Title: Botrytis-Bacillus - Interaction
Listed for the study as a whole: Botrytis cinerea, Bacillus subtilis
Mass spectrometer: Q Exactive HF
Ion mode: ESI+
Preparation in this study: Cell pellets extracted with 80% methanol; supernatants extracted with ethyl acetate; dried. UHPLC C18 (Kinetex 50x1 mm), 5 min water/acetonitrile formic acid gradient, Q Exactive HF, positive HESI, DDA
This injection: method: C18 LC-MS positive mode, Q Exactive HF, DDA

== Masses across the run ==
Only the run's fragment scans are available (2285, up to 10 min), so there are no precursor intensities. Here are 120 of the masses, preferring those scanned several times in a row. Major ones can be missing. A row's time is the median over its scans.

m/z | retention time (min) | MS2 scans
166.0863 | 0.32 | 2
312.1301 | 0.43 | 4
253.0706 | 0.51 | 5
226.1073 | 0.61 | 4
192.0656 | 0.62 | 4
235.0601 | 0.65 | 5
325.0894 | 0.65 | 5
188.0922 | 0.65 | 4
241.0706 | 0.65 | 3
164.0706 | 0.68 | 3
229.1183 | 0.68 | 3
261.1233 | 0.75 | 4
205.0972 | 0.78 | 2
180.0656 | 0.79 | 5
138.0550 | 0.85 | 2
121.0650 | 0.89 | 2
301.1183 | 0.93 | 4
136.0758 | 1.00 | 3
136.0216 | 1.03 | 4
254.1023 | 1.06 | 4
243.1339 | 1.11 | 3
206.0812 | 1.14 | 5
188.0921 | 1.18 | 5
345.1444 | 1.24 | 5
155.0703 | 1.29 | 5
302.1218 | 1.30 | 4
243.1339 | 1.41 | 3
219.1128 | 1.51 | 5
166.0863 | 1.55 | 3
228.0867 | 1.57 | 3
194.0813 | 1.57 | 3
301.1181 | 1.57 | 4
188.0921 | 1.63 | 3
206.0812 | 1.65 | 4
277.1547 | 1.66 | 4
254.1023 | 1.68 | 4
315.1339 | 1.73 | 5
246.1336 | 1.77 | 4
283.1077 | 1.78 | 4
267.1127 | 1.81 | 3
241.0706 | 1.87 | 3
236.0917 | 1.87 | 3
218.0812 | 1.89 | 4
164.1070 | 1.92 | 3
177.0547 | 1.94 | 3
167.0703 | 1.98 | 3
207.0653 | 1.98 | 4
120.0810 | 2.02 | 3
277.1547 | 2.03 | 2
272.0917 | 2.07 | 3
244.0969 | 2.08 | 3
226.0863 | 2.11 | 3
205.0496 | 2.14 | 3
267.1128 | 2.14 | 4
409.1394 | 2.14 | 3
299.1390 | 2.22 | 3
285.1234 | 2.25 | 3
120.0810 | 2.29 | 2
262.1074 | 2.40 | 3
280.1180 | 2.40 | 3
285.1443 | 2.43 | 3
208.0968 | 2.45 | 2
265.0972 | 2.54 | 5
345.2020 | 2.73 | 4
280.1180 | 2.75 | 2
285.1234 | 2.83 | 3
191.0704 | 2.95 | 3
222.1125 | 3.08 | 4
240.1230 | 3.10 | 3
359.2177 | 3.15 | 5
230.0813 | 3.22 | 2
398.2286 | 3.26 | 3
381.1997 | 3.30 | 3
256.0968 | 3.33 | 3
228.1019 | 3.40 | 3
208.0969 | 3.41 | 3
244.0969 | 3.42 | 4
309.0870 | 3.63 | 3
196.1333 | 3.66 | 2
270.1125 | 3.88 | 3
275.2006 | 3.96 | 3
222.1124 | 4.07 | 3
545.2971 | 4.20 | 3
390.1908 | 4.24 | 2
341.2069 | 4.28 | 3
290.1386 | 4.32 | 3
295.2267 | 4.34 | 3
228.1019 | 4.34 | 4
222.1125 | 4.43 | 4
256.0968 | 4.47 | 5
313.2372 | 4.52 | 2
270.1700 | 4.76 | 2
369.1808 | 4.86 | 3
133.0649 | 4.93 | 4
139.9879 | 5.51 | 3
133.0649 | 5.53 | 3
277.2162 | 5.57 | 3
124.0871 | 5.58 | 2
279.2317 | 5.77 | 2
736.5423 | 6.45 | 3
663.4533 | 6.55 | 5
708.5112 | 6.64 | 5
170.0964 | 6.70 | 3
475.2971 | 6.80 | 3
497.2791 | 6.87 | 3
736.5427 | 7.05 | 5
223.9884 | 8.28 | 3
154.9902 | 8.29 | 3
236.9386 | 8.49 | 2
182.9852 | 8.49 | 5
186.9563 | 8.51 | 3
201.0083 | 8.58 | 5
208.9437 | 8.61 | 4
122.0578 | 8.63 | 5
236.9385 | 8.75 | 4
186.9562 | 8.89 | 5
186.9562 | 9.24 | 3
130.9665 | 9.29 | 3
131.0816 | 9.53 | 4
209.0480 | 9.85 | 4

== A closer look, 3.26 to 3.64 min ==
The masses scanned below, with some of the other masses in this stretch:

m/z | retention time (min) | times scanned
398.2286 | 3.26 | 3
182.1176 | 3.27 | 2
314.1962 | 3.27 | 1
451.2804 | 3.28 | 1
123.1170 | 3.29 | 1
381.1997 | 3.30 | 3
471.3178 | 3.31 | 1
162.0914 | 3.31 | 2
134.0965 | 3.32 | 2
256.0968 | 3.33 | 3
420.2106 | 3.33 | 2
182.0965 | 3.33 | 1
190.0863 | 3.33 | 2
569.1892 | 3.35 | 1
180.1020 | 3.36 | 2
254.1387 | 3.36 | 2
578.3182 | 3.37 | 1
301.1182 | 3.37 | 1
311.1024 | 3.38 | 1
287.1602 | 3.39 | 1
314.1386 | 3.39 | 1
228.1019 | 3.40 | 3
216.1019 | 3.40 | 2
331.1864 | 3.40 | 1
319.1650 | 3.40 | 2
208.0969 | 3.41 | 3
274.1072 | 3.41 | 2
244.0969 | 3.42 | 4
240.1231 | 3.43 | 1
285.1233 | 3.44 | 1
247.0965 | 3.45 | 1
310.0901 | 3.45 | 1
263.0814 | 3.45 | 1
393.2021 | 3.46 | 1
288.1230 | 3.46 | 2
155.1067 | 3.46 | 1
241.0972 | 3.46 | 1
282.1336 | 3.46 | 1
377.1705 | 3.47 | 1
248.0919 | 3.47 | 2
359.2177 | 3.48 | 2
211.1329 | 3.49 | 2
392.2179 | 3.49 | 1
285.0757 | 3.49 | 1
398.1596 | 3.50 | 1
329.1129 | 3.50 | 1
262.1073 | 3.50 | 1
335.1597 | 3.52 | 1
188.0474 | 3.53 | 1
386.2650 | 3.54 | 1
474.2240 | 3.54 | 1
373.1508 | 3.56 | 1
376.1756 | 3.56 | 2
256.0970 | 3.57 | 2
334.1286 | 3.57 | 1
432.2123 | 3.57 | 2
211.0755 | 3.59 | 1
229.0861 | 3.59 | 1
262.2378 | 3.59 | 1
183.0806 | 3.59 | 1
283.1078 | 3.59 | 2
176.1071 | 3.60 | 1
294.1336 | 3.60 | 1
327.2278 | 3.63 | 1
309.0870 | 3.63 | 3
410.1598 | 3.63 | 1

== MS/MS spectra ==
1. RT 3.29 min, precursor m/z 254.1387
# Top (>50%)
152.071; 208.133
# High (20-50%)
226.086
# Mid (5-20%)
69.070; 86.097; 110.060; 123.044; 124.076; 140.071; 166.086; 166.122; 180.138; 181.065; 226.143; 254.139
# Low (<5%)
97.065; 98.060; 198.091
Composition C13H20NO4+; not identified further. Class: Carboxylic acids and derivatives.
Peaks: 69.070 = C5H9+; 86.097 = C5H12N+; 97.065 = C6H9O+; 110.060 = C6H8NO+; 123.044 = C7H7O2+; 124.076 = C7H10NO+; 140.071 = C7H10NO2+; 152.071 = C8H10NO2+; 166.086 = C9H12NO2+ loss of C4H8O2; 166.122 = C10H16NO+ loss of C3H4O3; 180.138 = C11H18NO+ loss of C2H2O3; 208.133 = C12H18NO2+ loss of CH2O2; 254.139 = C13H20NO4+ (precursor)

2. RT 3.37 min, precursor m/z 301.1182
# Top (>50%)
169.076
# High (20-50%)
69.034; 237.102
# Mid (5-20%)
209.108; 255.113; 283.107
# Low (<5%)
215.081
Ion C16H17N2O4+, likely [M+H]+ of C16H16N2O4; structure open.
Peaks: 69.034 = C4H5O+; 169.076 = C11H9N2+; 209.108 = C14H13N2+ loss of C2H4O4; 215.081 = C12H11N2O2+ loss of C4H6O2; 237.102 = C15H13N2O+ loss of CH2O2 + H2O; 255.113 = C15H15N2O2+ loss of CH2O2

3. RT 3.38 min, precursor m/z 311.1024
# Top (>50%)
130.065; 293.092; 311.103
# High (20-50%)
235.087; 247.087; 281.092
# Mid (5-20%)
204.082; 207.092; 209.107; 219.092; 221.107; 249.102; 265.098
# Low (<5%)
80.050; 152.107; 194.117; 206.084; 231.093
Ion C17H15N2O4+, likely [M+H]+ of C17H14N2O4; structure open.
Peaks: 80.050 = C5H6N+; 130.065 = C9H8N+; 204.082 = C15H10N+; 207.092 = C14H11N2+; 209.107 = C14H13N2+; 219.092 = C15H11N2+ loss of C2H4O4; 221.107 = C15H13N2+ loss of C2H2O4; 231.093 = C16H11N2+ loss of CH4O4; 235.087 = C15H11N2O+ loss of C2H4O3; 247.087 = C16H11N2O+ loss of CH2O2 + H2O; 249.102 = C16H13N2O+ loss of CH2O3; 265.098 = C16H13N2O2+ loss of CH2O2; 281.092 = C16H13N2O3+ loss of CH2O; 293.092 = C17H13N2O3+ loss of H2O; 311.103 = C17H15N2O4+ (precursor)

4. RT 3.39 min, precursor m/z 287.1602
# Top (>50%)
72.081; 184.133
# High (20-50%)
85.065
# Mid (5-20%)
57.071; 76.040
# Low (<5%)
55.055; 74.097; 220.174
Ion C13H23N2O5+, likely [M+H]+ of C13H22N2O5; structure open. Class: Carboxylic acids and derivatives.
Peaks: 57.071 = C4H9+; 72.081 = C4H10N+; 76.040 = C2H6NO2+; 85.065 = C5H9O+; 184.133 = C10H18NO2+

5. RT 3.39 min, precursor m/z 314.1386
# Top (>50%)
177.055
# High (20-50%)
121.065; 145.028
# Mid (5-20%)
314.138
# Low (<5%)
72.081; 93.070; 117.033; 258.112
feruloyltyramine, C18H19NO4, [M+H]+, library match (level 2). SMILES COc1cc(C=CC(=O)NCCc2ccc(O)cc2)ccc1O. Class: Benzenoids / Phenols.
Peaks: 93.070 = C7H9+; 117.033 = C8H5O+; 121.065 = C8H9O+ (*CCc1ccc(O)cc1); 145.028 = C9H5O2+; 177.055 = C10H9O3+ feruloyl acylium; 314.138 = C18H20NO4+ (precursor)

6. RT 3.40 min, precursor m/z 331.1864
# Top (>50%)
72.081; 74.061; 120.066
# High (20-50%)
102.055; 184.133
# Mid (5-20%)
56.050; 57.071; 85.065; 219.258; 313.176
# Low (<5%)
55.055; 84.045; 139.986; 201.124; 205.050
Ion C15H27N2O6+, likely [M+H]+ of C15H26N2O6; structure open. Class: Carboxylic acids and derivatives.
Peaks: 56.050 = C3H6N+; 57.071 = C4H9+; 72.081 = C4H10N+; 74.061 = C3H8NO+; 85.065 = C5H9O+; 102.055 = C4H8NO2+; 120.066 = C4H10NO3+; 184.133 = C10H18NO2+; 313.176 = C15H25N2O5+ loss of H2O

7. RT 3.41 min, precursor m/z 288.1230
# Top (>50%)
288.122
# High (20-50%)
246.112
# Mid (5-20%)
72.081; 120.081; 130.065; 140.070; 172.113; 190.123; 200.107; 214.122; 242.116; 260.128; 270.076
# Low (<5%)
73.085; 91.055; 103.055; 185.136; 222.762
Composition C16H18NO4+; not identified further.
Peaks: 72.081 = C4H10N+; 91.055 = C7H7+; 103.055 = C8H7+; 120.081 = C8H10N+; 130.065 = C9H8N+; 140.070 = C7H10NO2+; 172.113 = C12H14N+; 190.123 = C12H16NO+ loss of C4H2O3; 200.107 = C13H14NO+ loss of C3H4O3; 246.112 = C14H16NO3+ loss of C2H2O; 288.122 = C16H18NO4+ (precursor)

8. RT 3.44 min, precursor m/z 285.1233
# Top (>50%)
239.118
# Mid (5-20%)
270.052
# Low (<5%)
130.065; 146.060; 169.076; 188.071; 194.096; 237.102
Ion C16H17N2O3+, likely [M+H]+ of C16H16N2O3; structure open.
Structure candidates for C16H16N2O3 [M+H]+, most likely first: 3-(1H-indol-3-yl)-2-(pent-4-ynoylamino)propanoic acid, C#CCCC(=O)NC(Cc1c[nH]c2ccccc12)C(=O)O: 44%; CC12CCC(=O)N1C(C(=O)O)Cc1c2[nH]c2ccccc12: 5%; other: 51%
Peaks: 239.118 = C15H15N2O+ loss of CH2O2

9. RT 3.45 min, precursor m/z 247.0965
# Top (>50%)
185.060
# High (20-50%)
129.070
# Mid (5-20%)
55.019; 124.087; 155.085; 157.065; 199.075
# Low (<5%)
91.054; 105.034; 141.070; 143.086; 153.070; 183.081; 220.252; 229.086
Composition C14H15O4+; not identified further.
Peaks: 55.019 = C3H3O+; 129.070 = C10H9+; 155.085 = C12H11+ loss of C2H4O4; 157.065 = C11H9O+ loss of C3H6O3; 183.081 = C13H11O+ loss of CH2O2 + H2O; 185.060 = C12H9O2+ loss of C2H6O2; 199.075 = C13H11O2+ loss of CH4O2

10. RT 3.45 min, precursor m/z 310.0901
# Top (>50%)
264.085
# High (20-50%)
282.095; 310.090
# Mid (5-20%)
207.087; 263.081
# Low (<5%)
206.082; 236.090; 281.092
Composition C17H13N2O4+; not identified further. The selected precursor is its M+1 isotope peak.

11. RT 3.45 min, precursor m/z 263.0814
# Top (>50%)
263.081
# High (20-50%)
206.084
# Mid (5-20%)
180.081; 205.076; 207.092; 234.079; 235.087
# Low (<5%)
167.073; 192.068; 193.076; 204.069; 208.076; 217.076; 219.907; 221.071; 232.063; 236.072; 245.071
Composition C16H11N2O2+; not identified further.
Peaks: 180.081 = C13H10N+ loss of C3HNO2; 205.076 = C14H9N2+ loss of C2H2O2; 206.084 = C14H10N2+•; 207.092 = C14H11N2+ loss of C2O2; 208.076 = C14H10NO+ loss of C2HNO; 217.076 = C15H9N2+ loss of CH2O2; 221.071 = C14H9N2O+ loss of C2H2O; 234.079 = C15H10N2O+•; 235.087 = C15H11N2O+ loss of CO; 245.071 = C16H9N2O+ loss of H2O; 263.081 = C16H11N2O2+ (precursor)

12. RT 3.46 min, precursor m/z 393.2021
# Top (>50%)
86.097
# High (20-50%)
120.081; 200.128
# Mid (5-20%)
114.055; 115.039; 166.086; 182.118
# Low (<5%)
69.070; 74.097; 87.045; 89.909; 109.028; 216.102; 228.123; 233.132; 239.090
Ion C20H29N2O6+, likely [M+H]+ of C20H28N2O6; structure open. Class: Carboxylic acids and derivatives.
Peaks: 86.097 = C5H12N+; 114.055 = C5H8NO2+; 115.039 = C5H7O3+; 120.081 = C8H10N+; 166.086 = C9H12NO2+; 182.118 = C10H16NO2+; 200.128 = C10H18NO3+; 228.123 = C11H18NO4+

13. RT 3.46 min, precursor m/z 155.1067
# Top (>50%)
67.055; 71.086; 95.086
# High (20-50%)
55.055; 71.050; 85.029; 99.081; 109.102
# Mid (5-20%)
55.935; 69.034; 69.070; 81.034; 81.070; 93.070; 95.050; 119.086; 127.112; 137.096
Composition C9H15O2+; not identified further.
Structure candidates, most likely first: 5-pentyl-3H-furan-2-one, CCCCCC1=CCC(=O)O1 as [M+H]+: 10%; 4-oxononanoic acid, CCCCCC(=O)CCC(=O)O as [M+H-H2O]+: 6%; other: 84%
Peaks: 55.055 = C4H7+; 67.055 = C5H7+ loss of C4H8O2; 69.034 = C4H5O+ loss of C5H10O; 69.070 = C5H9+ loss of C4H6O2; 71.050 = C4H7O+ loss of C5H8O; 71.086 = C5H11+ loss of C4H4O2; 81.034 = C5H5O+ loss of C4H10O; 81.070 = C6H9+ loss of C3H6O2; 85.029 = C4H5O2+ loss of C5H10; 93.070 = C7H9+ loss of C2H6O2; 95.050 = C6H7O+ loss of C3H8O; 95.086 = C7H11+ loss of C2H4O2; 99.081 = C6H11O+ loss of C3H4O; 109.102 = C8H13+ loss of CH2O2; 119.086 = C9H11+ loss of 2 H2O; 127.112 = C8H15O+ loss of CO; 137.096 = C9H13O+ loss of H2O

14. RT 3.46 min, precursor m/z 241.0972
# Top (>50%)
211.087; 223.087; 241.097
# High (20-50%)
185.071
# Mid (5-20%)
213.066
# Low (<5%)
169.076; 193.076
Ion C14H13N2O2+, likely [M+H]+ of C14H12N2O2; structure open.
Structure candidates for C14H12N2O2 [M+H]+, most likely first: 3-hydroxy-1-(9H-pyrido[3,4-b]indol-1-yl)propan-1-one, O=C(CCO)c1nccc2c1[nH]c1ccccc12 (in silico): 21%; other: 79%
Peaks: 185.071 = C11H9N2O+ loss of C3H4O; 211.087 = C13H11N2O+ loss of CH2O; 213.066 = C12H9N2O2+ loss of C2H4; 223.087 = C14H11N2O+ loss of H2O; 241.097 = C14H13N2O2+ (precursor)

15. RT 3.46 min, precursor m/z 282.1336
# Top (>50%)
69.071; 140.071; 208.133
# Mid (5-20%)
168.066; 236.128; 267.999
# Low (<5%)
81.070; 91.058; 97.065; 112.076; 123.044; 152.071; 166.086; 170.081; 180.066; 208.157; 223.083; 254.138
Ion C14H20NO5+, likely [M+H]+ of C14H19NO5; structure open. Class: Carboxylic acids and derivatives.
Structure candidates for C14H19NO5 [M+H]+, most likely first: CCC(C)C(C(=O)O)N1C(=O)C2C3CCC(O3)C2C1=O: 18%; CC(C)CC(C(=O)O)N1C(=O)C2C3CCC(O3)C2C1=O: 6%; other: 76%
Peaks: 69.071 = C5H9+; 140.071 = C7H10NO2+; 168.066 = C8H10NO3+; 208.133 = C12H18NO2+ loss of C2H2O3; 236.128 = C13H18NO3+ loss of CH2O2; 254.138 = C13H20NO4+ loss of CO

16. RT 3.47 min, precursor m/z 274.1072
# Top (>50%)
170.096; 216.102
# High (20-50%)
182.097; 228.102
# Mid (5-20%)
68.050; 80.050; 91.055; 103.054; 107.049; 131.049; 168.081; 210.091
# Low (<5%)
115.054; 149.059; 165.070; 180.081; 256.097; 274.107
Ion C15H16NO4+, likely [M+H]+ of C15H15NO4; structure open.
Structure candidates for C15H15NO4 [M+H]+, most likely first: O=C(CO)c1cccn1C(Cc1ccccc1)C(=O)O (in silico): 13%; other: 87%
Peaks: 68.050 = C4H6N+; 80.050 = C5H6N+; 91.055 = C7H7+; 103.054 = C8H7+; 107.049 = C7H7O+; 131.049 = C9H7O+; 168.081 = C12H10N+; 170.096 = C12H12N+; 182.097 = C13H12N+ loss of C2H4O4; 210.091 = C14H12NO+ loss of CH2O2 + H2O; 216.102 = C13H14NO2+ loss of C2H2O2; 228.102 = C14H14NO2+ loss of CH2O2; 274.107 = C15H16NO4+ (precursor)

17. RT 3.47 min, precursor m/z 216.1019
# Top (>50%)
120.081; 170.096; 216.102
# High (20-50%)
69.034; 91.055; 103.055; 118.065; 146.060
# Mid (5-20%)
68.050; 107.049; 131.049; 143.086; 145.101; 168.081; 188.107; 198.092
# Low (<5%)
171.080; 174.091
Composition C13H14NO2+; not identified further.
Peaks: 68.050 = C4H6N+; 69.034 = C4H5O+; 91.055 = C7H7+; 103.055 = C8H7+; 107.049 = C7H7O+; 118.065 = C8H8N+ loss of C5H6O2; 120.081 = C8H10N+ loss of C5H4O2; 131.049 = C9H7O+ loss of C4H7NO; 143.086 = C11H11+ loss of C2H3NO2; 145.101 = C11H13+ loss of C2HNO2; 146.060 = C9H8NO+ loss of C4H6O; 168.081 = C12H10N+ loss of CH4O2; 170.096 = C12H12N+ loss of CH2O2; 171.080 = C12H11O+ loss of CH3NO; 174.091 = C11H12NO+ loss of C2H2O; 188.107 = C12H14NO+ loss of CO; 198.092 = C13H12NO+ loss of H2O; 216.102 = C13H14NO2+ (precursor)

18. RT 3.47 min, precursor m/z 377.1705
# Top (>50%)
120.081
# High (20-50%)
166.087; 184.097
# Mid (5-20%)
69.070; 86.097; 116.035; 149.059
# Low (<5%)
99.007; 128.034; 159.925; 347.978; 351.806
Ion C19H25N2O6+, likely [M+H]+ of C19H24N2O6; structure open. Class: Carboxylic acids and derivatives.
Structure candidates for C19H24N2O6 [M+H]+, most likely first: CCC(C)C(NC(=O)C=CC(=O)O)C(=O)NC(Cc1ccccc1)C(=O)O (in silico): 10%; other: 90%
Peaks: 69.070 = C5H9+; 86.097 = C5H12N+; 116.035 = C4H6NO3+; 120.081 = C8H10N+; 128.034 = C5H6NO3+; 149.059 = C9H9O2+; 166.087 = C9H12NO2+; 184.097 = C9H14NO3+

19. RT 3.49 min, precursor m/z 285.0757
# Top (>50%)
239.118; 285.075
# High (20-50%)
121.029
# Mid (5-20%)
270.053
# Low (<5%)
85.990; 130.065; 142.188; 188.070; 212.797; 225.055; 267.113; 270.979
Best ion formula, uncertain: C16H13O5+.

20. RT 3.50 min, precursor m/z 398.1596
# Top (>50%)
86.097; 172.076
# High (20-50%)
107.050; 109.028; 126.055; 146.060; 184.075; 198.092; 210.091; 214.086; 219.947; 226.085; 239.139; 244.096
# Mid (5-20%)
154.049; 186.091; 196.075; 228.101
Best ion formula, uncertain: C22H24NO6+.
Peaks: 86.097 = C5H12N+; 107.050 = C7H7O+; 109.028 = C6H5O2+; 126.055 = C6H8NO2+; 146.060 = C9H8NO+; 154.049 = C7H8NO3+; 172.076 = C11H10NO+; 184.075 = C12H10NO+; 186.091 = C12H12NO+; 196.075 = C13H10NO+; 198.092 = C13H12NO+; 214.086 = C13H12NO2+; 244.096 = C11H16O6+•

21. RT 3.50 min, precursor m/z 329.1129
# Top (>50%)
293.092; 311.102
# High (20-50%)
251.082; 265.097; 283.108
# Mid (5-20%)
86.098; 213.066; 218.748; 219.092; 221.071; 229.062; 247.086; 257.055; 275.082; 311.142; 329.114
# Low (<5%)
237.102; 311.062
Ion C17H17N2O5+, likely [M+H]+ of C17H16N2O5; structure open. Class: Harmala alkaloids.
Structure candidates for C17H16N2O5 [M+H]+, most likely first: O=C(O)c1cc2c([nH]c3ccccc32)c(C(=O)CCC(O)CO)n1 (in silico): 17%; other: 83%
Peaks: 213.066 = C12H9N2O2+; 219.092 = C15H11N2+; 221.071 = C14H9N2O+; 229.062 = C12H9N2O3+; 237.102 = C15H13N2O+ loss of C2H4O4; 251.082 = C15H11N2O2+ loss of C2H6O3; 265.097 = C16H13N2O2+ loss of CH2O2 + H2O; 275.082 = C17H11N2O2+ loss of 3 H2O; 283.108 = C16H15N2O3+ loss of CH2O2; 293.092 = C17H13N2O3+ loss of 2 H2O; 311.102 = C17H15N2O4+ loss of H2O; 329.114 = C17H17N2O5+ (precursor)

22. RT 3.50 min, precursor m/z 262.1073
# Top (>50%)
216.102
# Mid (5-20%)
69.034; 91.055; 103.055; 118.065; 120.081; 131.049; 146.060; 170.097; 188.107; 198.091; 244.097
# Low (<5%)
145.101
Composition C14H16NO4+; not identified further. Class: Carboxylic acids and derivatives.
Peaks: 69.034 = C4H5O+; 91.055 = C7H7+; 103.055 = C8H7+; 118.065 = C8H8N+; 120.081 = C8H10N+; 131.049 = C9H7O+; 146.060 = C9H8NO+; 170.097 = C12H12N+ loss of C2H4O4; 188.107 = C12H14NO+ loss of C2H2O3; 198.091 = C13H12NO+ loss of CH2O2 + H2O; 216.102 = C13H14NO2+ loss of CH2O2; 244.097 = C14H14NO3+ loss of H2O

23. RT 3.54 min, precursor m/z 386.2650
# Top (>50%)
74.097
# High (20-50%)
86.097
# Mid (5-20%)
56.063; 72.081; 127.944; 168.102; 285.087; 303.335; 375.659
Formula candidates: C19H36N3O5+ 0.41. Small ions: 86.097 C5H12N+, 74.097 C4H12N+, 72.081 C4H10N+.

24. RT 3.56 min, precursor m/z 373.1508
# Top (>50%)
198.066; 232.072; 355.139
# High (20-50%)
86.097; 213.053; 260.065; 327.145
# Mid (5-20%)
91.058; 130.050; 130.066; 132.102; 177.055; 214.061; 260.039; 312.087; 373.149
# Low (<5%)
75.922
Ion C18H21N4O5+, likely [M+H]+ of C18H20N4O5; structure open. Class: Carboxylic acids and derivatives.
Peaks: 86.097 = C5H12N+; 130.050 = C5H8NO3+; 130.066 = C9H8N+; 132.102 = C6H14NO2+; 177.055 = C10H9O3+; 198.066 = C11H8N3O+; 213.053 = C11H7N3O2+•; 214.061 = C11H8N3O2+; 232.072 = C11H10N3O3+; 312.087 = C17H14NO5+ loss of CH7N3; 373.149 = C18H21N4O5+ (precursor)

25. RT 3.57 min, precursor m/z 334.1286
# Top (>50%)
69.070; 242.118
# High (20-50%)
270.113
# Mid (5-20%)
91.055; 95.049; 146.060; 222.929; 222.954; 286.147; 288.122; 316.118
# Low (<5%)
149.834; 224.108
Ion C17H20NO6+, likely [M+H]+ of C17H19NO6; structure open. Class: Carboxylic acids and derivatives.
Peaks: 69.070 = C5H9+; 91.055 = C7H7+; 95.049 = C6H7O+; 146.060 = C9H8NO+; 224.108 = C15H14NO+; 242.118 = C15H16NO2+ loss of C2H4O4; 270.113 = C16H16NO3+ loss of CH2O2 + H2O; 316.118 = C17H18NO5+ loss of H2O

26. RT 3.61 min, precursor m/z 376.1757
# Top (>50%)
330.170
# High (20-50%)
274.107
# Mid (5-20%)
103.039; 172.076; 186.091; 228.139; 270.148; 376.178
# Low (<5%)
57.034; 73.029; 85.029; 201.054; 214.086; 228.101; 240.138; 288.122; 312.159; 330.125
Ion C20H26NO6+, likely [M+H]+ of C20H25NO6; structure open.
Peaks: 57.034 = C3H5O+; 73.029 = C3H5O2+; 103.039 = C4H7O3+; 172.076 = C11H10NO+; 186.091 = C12H12NO+; 201.054 = C12H9O3+; 214.086 = C13H12NO2+; 228.139 = C15H18NO+; 240.138 = C16H18NO+; 270.148 = C14H22O5+•; 274.107 = C15H16NO4+; 330.170 = C19H24NO4+ loss of CH2O2; 376.178 = C20H26NO6+ (precursor)

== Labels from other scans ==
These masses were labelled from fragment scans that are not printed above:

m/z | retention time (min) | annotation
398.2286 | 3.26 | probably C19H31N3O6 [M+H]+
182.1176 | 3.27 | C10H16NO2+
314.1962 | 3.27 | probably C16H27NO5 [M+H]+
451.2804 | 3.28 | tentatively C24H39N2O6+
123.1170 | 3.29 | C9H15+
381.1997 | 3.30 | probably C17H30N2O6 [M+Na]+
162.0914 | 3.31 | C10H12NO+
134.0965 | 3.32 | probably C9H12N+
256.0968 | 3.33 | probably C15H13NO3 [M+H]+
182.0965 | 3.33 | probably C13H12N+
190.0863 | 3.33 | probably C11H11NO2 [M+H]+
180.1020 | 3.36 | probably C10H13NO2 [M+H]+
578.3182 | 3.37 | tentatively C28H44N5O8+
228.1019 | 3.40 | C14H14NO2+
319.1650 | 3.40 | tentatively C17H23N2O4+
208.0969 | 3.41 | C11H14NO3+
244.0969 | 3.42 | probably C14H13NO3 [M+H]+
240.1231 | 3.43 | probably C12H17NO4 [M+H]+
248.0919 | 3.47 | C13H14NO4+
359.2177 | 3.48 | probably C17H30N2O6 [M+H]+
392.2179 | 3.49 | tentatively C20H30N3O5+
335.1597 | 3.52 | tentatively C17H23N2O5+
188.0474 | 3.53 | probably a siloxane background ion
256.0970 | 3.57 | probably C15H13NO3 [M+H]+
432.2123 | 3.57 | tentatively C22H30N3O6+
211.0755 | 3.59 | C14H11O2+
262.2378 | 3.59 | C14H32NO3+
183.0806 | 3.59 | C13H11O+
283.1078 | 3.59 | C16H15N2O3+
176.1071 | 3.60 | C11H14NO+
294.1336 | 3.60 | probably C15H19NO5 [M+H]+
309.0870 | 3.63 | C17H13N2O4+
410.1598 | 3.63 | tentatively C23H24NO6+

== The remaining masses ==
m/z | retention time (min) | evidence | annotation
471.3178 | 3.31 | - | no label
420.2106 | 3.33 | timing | probably [M+Na]+ of the molecule that gives 398.2286 (C19H31N3O6)
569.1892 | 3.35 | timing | probably [2M+Na]+ of the molecule that gives 274.1072 (C15H15NO4)
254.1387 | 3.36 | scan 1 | C13H20NO4+
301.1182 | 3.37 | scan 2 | probably C16H16N2O4 [M+H]+
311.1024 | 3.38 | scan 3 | probably C17H14N2O4 [M+H]+
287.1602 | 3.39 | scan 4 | probably C13H22N2O5 [M+H]+
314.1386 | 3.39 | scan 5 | putatively feruloyltyramine, C18H19NO4 [M+H]+
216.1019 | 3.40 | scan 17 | C13H14NO2+
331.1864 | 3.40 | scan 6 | probably C15H26N2O6 [M+H]+
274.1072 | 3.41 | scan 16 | probably C15H15NO4 [M+H]+
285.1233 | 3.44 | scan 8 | probably C16H16N2O3 [M+H]+
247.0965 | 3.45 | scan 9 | C14H15O4+
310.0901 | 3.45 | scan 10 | perhaps an isotope peak of C17H13N2O4+
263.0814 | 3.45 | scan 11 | C16H11N2O2+
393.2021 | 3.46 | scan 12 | probably C20H28N2O6 [M+H]+
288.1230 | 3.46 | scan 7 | C16H18NO4+
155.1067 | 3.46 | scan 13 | C9H15O2+
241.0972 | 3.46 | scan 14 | probably C14H12N2O2 [M+H]+
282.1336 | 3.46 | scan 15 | probably C14H19NO5 [M+H]+
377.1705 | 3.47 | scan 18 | probably C19H24N2O6 [M+H]+
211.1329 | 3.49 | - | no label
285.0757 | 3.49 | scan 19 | tentatively C16H13O5+
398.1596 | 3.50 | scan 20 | tentatively C22H24NO6+
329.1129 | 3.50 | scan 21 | probably C17H16N2O5 [M+H]+
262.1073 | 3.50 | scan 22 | C14H16NO4+
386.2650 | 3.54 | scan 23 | no label
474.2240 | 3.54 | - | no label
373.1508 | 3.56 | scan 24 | probably C18H20N4O5 [M+H]+
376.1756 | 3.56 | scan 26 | probably C20H25NO6 [M+H]+
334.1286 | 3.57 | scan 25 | probably C17H19NO6 [M+H]+
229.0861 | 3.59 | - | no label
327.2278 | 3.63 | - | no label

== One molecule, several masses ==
- At 3.26 min, 2 masses probably come from one molecule, C19H31N3O6: 398.2286 [M+H]+ and 420.2106 [M+Na]+.
- At 3.41 min, 2 masses probably come from one molecule, C15H15NO4: 274.1072 [M+H]+ and 569.1892 [2M+Na]+.